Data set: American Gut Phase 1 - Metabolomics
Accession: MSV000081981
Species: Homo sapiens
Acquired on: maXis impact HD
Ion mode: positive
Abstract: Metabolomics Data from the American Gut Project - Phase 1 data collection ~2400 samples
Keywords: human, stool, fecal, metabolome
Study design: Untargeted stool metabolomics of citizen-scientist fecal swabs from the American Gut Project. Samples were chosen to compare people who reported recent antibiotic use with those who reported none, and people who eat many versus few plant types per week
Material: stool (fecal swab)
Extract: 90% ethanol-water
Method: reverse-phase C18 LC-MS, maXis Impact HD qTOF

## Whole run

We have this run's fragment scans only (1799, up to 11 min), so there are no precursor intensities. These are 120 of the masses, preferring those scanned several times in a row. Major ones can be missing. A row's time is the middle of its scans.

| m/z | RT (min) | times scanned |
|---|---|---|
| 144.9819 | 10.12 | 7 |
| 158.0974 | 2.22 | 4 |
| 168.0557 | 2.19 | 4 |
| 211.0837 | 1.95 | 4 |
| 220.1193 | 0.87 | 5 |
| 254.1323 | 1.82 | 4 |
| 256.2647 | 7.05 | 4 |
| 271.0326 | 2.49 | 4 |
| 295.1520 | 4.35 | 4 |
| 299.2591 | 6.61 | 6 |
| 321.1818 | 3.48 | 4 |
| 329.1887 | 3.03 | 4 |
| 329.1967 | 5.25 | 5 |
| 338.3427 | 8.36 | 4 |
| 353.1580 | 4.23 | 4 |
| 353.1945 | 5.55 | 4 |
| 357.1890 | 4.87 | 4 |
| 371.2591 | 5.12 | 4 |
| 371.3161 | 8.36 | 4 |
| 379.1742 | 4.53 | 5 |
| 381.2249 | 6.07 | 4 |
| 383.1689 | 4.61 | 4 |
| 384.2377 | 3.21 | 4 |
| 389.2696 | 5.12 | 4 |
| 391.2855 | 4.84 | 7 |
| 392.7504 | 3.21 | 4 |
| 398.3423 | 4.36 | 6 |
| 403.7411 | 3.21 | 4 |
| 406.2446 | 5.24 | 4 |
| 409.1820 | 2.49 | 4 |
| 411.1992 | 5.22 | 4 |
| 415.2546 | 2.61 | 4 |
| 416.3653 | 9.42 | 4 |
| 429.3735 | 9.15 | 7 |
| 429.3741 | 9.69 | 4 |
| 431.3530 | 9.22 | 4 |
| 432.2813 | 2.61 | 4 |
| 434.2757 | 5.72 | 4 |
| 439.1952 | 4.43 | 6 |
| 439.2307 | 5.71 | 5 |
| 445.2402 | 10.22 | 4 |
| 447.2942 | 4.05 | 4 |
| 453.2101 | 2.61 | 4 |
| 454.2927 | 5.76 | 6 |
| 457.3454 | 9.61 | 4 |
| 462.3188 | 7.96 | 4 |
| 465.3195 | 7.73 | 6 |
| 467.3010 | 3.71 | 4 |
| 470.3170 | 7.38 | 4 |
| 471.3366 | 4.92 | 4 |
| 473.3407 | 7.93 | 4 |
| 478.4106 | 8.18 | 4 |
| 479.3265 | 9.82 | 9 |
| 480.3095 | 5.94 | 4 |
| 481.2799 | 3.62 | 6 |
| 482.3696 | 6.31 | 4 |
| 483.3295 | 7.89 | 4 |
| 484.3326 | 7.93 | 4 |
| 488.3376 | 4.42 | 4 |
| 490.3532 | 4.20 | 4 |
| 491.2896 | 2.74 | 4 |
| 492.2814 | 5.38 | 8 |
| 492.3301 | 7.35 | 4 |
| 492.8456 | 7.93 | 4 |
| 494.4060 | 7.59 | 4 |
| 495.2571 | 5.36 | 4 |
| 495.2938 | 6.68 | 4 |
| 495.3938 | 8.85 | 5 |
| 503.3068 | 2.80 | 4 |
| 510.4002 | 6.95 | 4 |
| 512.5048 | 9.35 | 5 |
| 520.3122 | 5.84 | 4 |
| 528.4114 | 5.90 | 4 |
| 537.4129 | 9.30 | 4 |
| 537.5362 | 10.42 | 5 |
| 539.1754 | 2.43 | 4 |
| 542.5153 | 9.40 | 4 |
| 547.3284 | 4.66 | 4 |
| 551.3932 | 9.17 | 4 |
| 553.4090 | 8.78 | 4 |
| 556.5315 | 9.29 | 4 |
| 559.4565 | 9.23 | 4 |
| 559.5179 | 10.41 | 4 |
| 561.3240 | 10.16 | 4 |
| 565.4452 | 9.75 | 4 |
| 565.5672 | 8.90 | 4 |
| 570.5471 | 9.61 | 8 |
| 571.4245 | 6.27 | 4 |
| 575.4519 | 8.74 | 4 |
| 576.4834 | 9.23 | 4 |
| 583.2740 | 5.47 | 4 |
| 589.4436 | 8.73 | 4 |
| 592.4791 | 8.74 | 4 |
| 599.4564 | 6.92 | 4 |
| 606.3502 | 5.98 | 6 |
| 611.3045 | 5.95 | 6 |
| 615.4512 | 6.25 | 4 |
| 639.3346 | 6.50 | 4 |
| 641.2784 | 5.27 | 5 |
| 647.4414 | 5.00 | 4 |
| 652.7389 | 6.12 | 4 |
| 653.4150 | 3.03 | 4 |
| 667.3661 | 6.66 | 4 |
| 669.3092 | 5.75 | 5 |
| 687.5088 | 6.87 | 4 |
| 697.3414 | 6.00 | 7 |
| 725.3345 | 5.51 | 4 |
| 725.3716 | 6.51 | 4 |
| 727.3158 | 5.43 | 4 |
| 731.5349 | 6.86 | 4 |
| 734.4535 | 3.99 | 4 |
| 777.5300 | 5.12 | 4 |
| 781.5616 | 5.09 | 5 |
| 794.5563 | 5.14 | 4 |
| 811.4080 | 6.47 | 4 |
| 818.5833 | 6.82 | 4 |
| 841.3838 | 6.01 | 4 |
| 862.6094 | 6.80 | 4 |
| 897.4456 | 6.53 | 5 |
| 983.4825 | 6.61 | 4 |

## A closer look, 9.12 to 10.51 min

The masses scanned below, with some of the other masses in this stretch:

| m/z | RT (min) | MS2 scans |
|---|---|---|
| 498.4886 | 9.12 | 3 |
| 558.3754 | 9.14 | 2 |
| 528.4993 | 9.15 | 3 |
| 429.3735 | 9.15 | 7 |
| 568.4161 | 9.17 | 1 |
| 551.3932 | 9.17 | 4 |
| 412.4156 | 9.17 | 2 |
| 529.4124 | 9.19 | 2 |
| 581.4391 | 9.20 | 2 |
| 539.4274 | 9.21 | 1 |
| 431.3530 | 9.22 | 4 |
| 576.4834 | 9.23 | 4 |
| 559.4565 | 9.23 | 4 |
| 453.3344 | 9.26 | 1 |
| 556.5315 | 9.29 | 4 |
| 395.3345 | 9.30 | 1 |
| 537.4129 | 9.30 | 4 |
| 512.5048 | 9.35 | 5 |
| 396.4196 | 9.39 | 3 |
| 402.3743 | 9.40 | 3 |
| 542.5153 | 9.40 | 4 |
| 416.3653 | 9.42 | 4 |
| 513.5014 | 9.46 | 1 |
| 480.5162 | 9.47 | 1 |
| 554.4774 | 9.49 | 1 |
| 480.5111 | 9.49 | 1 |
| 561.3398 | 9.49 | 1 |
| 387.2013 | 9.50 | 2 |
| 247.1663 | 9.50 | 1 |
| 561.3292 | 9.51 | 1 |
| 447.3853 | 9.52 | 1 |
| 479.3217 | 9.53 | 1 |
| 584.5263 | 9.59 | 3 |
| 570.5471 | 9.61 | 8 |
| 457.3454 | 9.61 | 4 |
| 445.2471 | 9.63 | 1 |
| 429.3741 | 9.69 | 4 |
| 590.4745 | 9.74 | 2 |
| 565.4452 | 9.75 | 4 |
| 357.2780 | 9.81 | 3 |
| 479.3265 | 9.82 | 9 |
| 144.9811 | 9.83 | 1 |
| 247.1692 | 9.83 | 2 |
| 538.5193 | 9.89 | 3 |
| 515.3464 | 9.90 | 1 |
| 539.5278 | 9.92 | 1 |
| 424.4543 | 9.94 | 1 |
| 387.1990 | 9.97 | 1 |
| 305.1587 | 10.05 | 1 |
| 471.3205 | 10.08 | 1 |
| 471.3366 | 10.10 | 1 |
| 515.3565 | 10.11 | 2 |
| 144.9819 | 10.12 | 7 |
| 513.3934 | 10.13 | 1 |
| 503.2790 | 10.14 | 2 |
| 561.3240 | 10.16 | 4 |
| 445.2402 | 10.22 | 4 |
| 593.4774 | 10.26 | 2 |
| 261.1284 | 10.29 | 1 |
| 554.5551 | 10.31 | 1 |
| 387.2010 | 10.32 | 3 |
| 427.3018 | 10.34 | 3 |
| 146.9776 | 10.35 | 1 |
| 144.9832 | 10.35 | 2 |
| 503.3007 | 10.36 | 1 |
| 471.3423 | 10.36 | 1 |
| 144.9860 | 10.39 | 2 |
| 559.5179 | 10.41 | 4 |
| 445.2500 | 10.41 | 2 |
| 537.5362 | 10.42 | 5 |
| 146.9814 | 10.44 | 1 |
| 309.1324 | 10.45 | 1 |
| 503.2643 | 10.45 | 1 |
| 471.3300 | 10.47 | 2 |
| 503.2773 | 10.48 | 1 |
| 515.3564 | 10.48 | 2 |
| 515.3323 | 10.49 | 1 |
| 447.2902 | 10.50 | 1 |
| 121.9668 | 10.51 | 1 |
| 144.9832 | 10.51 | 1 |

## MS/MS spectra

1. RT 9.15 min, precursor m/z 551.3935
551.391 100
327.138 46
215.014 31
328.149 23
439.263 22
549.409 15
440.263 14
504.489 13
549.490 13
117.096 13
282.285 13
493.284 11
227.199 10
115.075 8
Tentative composition C30H56NaO7+. A better scan would help confirm this.

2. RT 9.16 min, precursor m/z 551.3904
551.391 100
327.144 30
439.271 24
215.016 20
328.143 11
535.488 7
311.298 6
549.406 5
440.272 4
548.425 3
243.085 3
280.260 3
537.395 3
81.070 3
Tentative composition C30H56NaO7+. A better scan would help confirm this.

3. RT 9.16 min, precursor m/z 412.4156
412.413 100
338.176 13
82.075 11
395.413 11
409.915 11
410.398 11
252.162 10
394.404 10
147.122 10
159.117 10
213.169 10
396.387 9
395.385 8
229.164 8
Tentative composition C26H54NO2+. A better scan would help confirm this.

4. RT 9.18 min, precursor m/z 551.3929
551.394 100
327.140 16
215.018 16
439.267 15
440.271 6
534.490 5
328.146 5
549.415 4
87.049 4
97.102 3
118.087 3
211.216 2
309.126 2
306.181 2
Tentative composition C30H56NaO7+.

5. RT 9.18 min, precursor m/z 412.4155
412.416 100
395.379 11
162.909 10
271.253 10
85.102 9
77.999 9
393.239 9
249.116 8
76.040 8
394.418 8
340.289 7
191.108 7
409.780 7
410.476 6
Tentative composition C26H54NO2+.

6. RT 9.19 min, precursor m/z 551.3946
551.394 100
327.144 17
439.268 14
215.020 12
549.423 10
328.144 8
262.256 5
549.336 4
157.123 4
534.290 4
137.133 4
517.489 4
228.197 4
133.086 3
Tentative composition C30H56NaO7+. A better scan would help confirm this.

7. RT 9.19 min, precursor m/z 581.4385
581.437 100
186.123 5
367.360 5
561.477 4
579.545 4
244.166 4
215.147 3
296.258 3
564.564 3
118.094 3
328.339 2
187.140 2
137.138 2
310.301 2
Tentative composition C32H62NaO7+. This ion alone may not settle the call.

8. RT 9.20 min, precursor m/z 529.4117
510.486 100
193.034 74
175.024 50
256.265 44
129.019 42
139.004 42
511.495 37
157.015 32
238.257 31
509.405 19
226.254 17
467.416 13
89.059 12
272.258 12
Mass differences fit HF to 509.405. Fragments with one fitting formula: 89.059 C4H9O2+. No confident formula. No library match.

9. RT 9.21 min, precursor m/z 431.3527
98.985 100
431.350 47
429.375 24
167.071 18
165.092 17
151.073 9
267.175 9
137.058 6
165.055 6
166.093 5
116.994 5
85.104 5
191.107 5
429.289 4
Tentative composition C28H47O3+. A better scan would help confirm this. Much of the strong signal is not assigned to this ion.

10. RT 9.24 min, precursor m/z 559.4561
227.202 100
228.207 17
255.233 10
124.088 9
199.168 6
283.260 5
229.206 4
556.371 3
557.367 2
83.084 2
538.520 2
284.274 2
Composition C32H63O7+; not identified further. A better scan would help confirm this.

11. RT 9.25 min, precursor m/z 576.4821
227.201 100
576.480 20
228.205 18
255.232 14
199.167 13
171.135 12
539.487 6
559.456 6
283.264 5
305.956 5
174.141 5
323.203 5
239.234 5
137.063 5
Tentative composition C32H66NO7+. Estimated probability 0.59.
Peak assignments: m/z 227.201 C14H27O2+ | m/z 255.232 C16H31O2+ | m/z 283.264 C18H35O2+ | m/z 559.456 C32H63O7+ | m/z 576.480 C32H66NO7+ (precursor)

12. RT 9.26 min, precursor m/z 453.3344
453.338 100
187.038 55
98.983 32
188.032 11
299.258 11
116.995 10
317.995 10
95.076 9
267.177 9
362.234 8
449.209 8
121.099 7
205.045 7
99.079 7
Composition C30H45O3+; not identified further. A better scan would help confirm this.

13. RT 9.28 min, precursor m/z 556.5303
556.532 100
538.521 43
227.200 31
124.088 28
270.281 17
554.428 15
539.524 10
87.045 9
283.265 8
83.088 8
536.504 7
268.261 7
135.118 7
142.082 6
A weak lead: Cer 34:0;O3, C34H69NO4, [M+H]+.

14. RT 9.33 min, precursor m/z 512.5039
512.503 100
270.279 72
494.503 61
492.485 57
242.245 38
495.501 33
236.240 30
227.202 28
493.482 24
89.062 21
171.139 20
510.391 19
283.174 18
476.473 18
Tentative composition C32H66NO3+.

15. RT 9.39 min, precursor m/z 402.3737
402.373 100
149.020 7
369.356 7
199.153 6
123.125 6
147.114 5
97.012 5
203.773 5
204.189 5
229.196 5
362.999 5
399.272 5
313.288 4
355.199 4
Tentative composition C27H48NO+. A better scan would help confirm this.

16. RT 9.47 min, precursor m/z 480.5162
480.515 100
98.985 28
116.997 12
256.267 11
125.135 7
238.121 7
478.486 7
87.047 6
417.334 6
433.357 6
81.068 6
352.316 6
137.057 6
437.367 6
Tentative composition C32H66NO+. A better scan would help confirm this.

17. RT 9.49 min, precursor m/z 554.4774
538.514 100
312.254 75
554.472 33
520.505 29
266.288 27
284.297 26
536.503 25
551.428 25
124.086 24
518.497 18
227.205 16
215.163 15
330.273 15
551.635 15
Tentative composition C33H64NO5+. Much of the strong signal is not assigned to this ion.

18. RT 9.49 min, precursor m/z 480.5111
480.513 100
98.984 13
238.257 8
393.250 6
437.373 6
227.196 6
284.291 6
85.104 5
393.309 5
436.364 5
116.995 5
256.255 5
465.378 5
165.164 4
Tentative composition C32H66NO+. A better scan would help confirm this.

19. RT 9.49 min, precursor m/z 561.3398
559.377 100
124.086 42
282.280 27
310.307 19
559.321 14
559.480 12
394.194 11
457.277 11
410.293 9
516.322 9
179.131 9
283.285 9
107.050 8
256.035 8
Fragments with one fitting formula: 124.086 C6H10N3+, 107.050 C7H7O+. No confident formula. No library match.

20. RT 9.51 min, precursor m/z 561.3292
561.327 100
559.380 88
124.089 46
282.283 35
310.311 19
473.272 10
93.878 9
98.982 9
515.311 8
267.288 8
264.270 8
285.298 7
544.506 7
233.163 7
No confident formula. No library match.

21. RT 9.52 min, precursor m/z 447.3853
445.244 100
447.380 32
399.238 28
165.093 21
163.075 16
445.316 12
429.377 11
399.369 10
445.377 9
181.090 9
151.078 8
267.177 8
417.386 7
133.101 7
Composition C29H51O3+; not identified further. A better scan would help confirm this. Much of the strong signal is not assigned to this ion.

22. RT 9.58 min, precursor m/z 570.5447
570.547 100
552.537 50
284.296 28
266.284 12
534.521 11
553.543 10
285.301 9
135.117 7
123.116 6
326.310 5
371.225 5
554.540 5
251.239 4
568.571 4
Tentative composition C35H72NO4+.

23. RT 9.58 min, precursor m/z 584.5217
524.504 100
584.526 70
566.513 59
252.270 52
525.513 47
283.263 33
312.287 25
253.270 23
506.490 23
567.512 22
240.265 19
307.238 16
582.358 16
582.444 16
Composition C35H70NO5+; not identified further. A better scan would help confirm this. Estimated probability 0.92.
Peak assignments: m/z 252.270 C17H34N+ | m/z 283.263 C18H35O2+ | m/z 506.490 C33H64NO2+ | m/z 524.504 C33H66NO3+ | m/z 566.513 C35H68NO4+ | m/z 584.526 C35H70NO5+ (precursor)

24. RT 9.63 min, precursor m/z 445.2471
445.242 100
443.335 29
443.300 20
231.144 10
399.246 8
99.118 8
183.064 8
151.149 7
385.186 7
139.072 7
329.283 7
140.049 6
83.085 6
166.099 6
Fragments with one fitting formula: 99.118 C7H15+, 83.085 C6H11+. No confident formula. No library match.

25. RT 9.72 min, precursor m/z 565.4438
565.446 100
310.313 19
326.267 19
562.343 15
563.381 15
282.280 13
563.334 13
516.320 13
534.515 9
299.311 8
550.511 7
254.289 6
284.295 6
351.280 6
Tentative composition C32H62NaO6+. This ion alone may not settle the call.

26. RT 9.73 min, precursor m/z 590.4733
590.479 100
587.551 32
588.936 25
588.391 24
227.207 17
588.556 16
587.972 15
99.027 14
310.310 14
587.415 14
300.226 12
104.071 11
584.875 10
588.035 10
Tentative composition C34H65NNaO5+. This ion alone may not settle the call.

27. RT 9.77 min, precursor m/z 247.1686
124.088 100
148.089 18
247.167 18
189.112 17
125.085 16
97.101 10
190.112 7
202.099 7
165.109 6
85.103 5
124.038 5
Composition C16H23O2+; not identified further. A better scan would help confirm this. Estimated probability 0.94.
Peak assignments: m/z 97.101 C7H13+ | m/z 247.167 C16H23O2+ (precursor)

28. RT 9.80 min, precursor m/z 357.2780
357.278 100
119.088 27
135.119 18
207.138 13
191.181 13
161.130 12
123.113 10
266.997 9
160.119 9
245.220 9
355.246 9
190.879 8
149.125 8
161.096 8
Composition C24H37O2+; not identified further. A better scan would help confirm this.

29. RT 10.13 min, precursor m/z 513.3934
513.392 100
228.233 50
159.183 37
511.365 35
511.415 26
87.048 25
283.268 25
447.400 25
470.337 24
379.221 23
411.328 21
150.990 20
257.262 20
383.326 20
Tentative composition C33H53O4+. A better scan would help confirm this. Much of the strong signal is not assigned to this ion.

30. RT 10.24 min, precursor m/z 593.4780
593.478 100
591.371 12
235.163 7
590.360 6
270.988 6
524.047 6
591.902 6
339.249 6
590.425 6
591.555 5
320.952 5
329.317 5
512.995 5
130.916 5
Tentative composition C36H65O6+. A better scan would help confirm this.

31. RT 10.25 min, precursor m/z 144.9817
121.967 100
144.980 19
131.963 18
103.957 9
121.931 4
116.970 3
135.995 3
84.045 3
Reads as inorganic or metal-containing ion. Estimated probability 0.80.

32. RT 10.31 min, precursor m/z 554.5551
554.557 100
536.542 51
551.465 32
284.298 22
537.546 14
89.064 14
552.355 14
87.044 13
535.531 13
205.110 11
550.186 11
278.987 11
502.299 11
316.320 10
Mass differences fit H2O to 536.542. Fragments with one fitting formula: 87.044 C4H7O2+. No confident formula. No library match.

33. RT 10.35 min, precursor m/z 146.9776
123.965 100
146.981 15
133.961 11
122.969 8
Reads as inorganic or metal-containing ion. Estimated probability 0.80.

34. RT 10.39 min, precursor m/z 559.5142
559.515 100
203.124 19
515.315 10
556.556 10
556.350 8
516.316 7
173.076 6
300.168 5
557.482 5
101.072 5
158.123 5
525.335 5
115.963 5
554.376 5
Tentative composition C34H68N2NaO2+. This ion alone may not settle the call.

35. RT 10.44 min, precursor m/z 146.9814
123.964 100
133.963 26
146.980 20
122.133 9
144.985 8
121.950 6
Reads as inorganic or metal-containing ion. Estimated probability 0.65.

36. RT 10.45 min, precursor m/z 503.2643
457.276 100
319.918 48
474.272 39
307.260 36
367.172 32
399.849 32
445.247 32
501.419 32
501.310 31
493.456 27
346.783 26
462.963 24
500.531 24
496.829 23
Tentative composition C26H40NaO8+. A better scan would help confirm this.

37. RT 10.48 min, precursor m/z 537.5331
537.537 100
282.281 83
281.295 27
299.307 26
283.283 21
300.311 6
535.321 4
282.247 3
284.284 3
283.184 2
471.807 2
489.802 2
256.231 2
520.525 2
Composition C34H69N2O2+; not identified further. A better scan would help confirm this.

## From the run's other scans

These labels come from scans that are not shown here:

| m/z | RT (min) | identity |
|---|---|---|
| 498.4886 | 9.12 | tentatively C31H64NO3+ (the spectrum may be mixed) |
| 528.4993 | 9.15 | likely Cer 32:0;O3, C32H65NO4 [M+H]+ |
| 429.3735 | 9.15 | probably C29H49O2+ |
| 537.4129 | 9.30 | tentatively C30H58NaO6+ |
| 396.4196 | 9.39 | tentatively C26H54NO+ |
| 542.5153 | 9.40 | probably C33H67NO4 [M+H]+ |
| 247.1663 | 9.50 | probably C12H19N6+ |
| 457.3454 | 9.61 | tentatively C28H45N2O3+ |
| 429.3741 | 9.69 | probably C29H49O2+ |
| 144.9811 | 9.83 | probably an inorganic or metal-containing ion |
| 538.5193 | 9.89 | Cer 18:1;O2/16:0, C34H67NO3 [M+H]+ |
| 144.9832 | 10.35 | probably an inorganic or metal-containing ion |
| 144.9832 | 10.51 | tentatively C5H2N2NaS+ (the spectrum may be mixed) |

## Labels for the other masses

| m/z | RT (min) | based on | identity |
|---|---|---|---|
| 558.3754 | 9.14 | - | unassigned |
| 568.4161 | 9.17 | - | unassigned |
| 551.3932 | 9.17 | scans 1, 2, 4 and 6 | tentatively C30H56NaO7+ |
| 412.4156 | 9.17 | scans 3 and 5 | tentatively C26H54NO2+ |
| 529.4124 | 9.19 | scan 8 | unassigned |
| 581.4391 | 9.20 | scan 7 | tentatively C32H62NaO7+ |
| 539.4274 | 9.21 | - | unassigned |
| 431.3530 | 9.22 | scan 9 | tentatively C28H47O3+ (the spectrum may be mixed) |
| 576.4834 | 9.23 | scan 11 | tentatively C32H66NO7+ |
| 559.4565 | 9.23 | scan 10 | probably C32H63O7+ |
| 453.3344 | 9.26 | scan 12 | probably C30H45O3+ |
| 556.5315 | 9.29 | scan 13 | tentatively Cer 34:0;O3, C34H69NO4 [M+H]+ |
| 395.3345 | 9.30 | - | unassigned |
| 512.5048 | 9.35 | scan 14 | tentatively C32H66NO3+ |
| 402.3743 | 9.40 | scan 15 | tentatively C27H48NO+ |
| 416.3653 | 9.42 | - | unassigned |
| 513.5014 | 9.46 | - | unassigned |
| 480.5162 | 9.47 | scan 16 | tentatively C32H66NO+ |
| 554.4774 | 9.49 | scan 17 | tentatively C33H64NO5+ (the spectrum may be mixed) |
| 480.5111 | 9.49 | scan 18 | tentatively C32H66NO+ |
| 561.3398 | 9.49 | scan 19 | unassigned |
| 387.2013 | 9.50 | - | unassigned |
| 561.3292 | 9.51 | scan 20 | unassigned |
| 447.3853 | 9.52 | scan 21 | probably C29H51O3+ (the spectrum may be mixed) |
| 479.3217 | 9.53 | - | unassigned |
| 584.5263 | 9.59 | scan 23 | probably C35H70NO5+ |
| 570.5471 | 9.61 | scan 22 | tentatively C35H72NO4+ |
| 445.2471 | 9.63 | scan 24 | unassigned |
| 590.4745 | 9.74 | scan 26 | tentatively C34H65NNaO5+ |
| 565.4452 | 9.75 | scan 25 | tentatively C32H62NaO6+ |
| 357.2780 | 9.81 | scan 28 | probably C24H37O2+ |
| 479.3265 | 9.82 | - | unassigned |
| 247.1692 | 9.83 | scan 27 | probably C16H23O2+ |
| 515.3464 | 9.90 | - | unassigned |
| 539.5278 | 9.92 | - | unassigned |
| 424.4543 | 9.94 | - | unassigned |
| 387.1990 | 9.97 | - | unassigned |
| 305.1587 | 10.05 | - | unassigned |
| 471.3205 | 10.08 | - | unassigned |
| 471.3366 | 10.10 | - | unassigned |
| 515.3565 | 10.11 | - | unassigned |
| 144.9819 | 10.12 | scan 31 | probably an inorganic or metal-containing ion |
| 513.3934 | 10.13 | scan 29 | tentatively C33H53O4+ (the spectrum may be mixed) |
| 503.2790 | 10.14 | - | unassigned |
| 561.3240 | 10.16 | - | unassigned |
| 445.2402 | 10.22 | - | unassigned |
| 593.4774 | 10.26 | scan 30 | tentatively C36H65O6+ |
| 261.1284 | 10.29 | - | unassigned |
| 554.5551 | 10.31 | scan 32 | unassigned |
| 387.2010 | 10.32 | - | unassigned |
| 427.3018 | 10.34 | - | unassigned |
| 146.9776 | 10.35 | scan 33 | probably an inorganic or metal-containing ion |
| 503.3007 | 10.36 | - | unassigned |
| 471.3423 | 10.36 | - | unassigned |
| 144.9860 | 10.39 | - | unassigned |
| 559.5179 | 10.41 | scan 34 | tentatively C34H68N2NaO2+ |
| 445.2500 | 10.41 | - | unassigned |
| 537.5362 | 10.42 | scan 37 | probably C34H69N2O2+ |
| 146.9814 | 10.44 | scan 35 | probably an inorganic or metal-containing ion |
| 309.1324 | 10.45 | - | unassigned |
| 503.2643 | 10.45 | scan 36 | tentatively C26H40NaO8+ |
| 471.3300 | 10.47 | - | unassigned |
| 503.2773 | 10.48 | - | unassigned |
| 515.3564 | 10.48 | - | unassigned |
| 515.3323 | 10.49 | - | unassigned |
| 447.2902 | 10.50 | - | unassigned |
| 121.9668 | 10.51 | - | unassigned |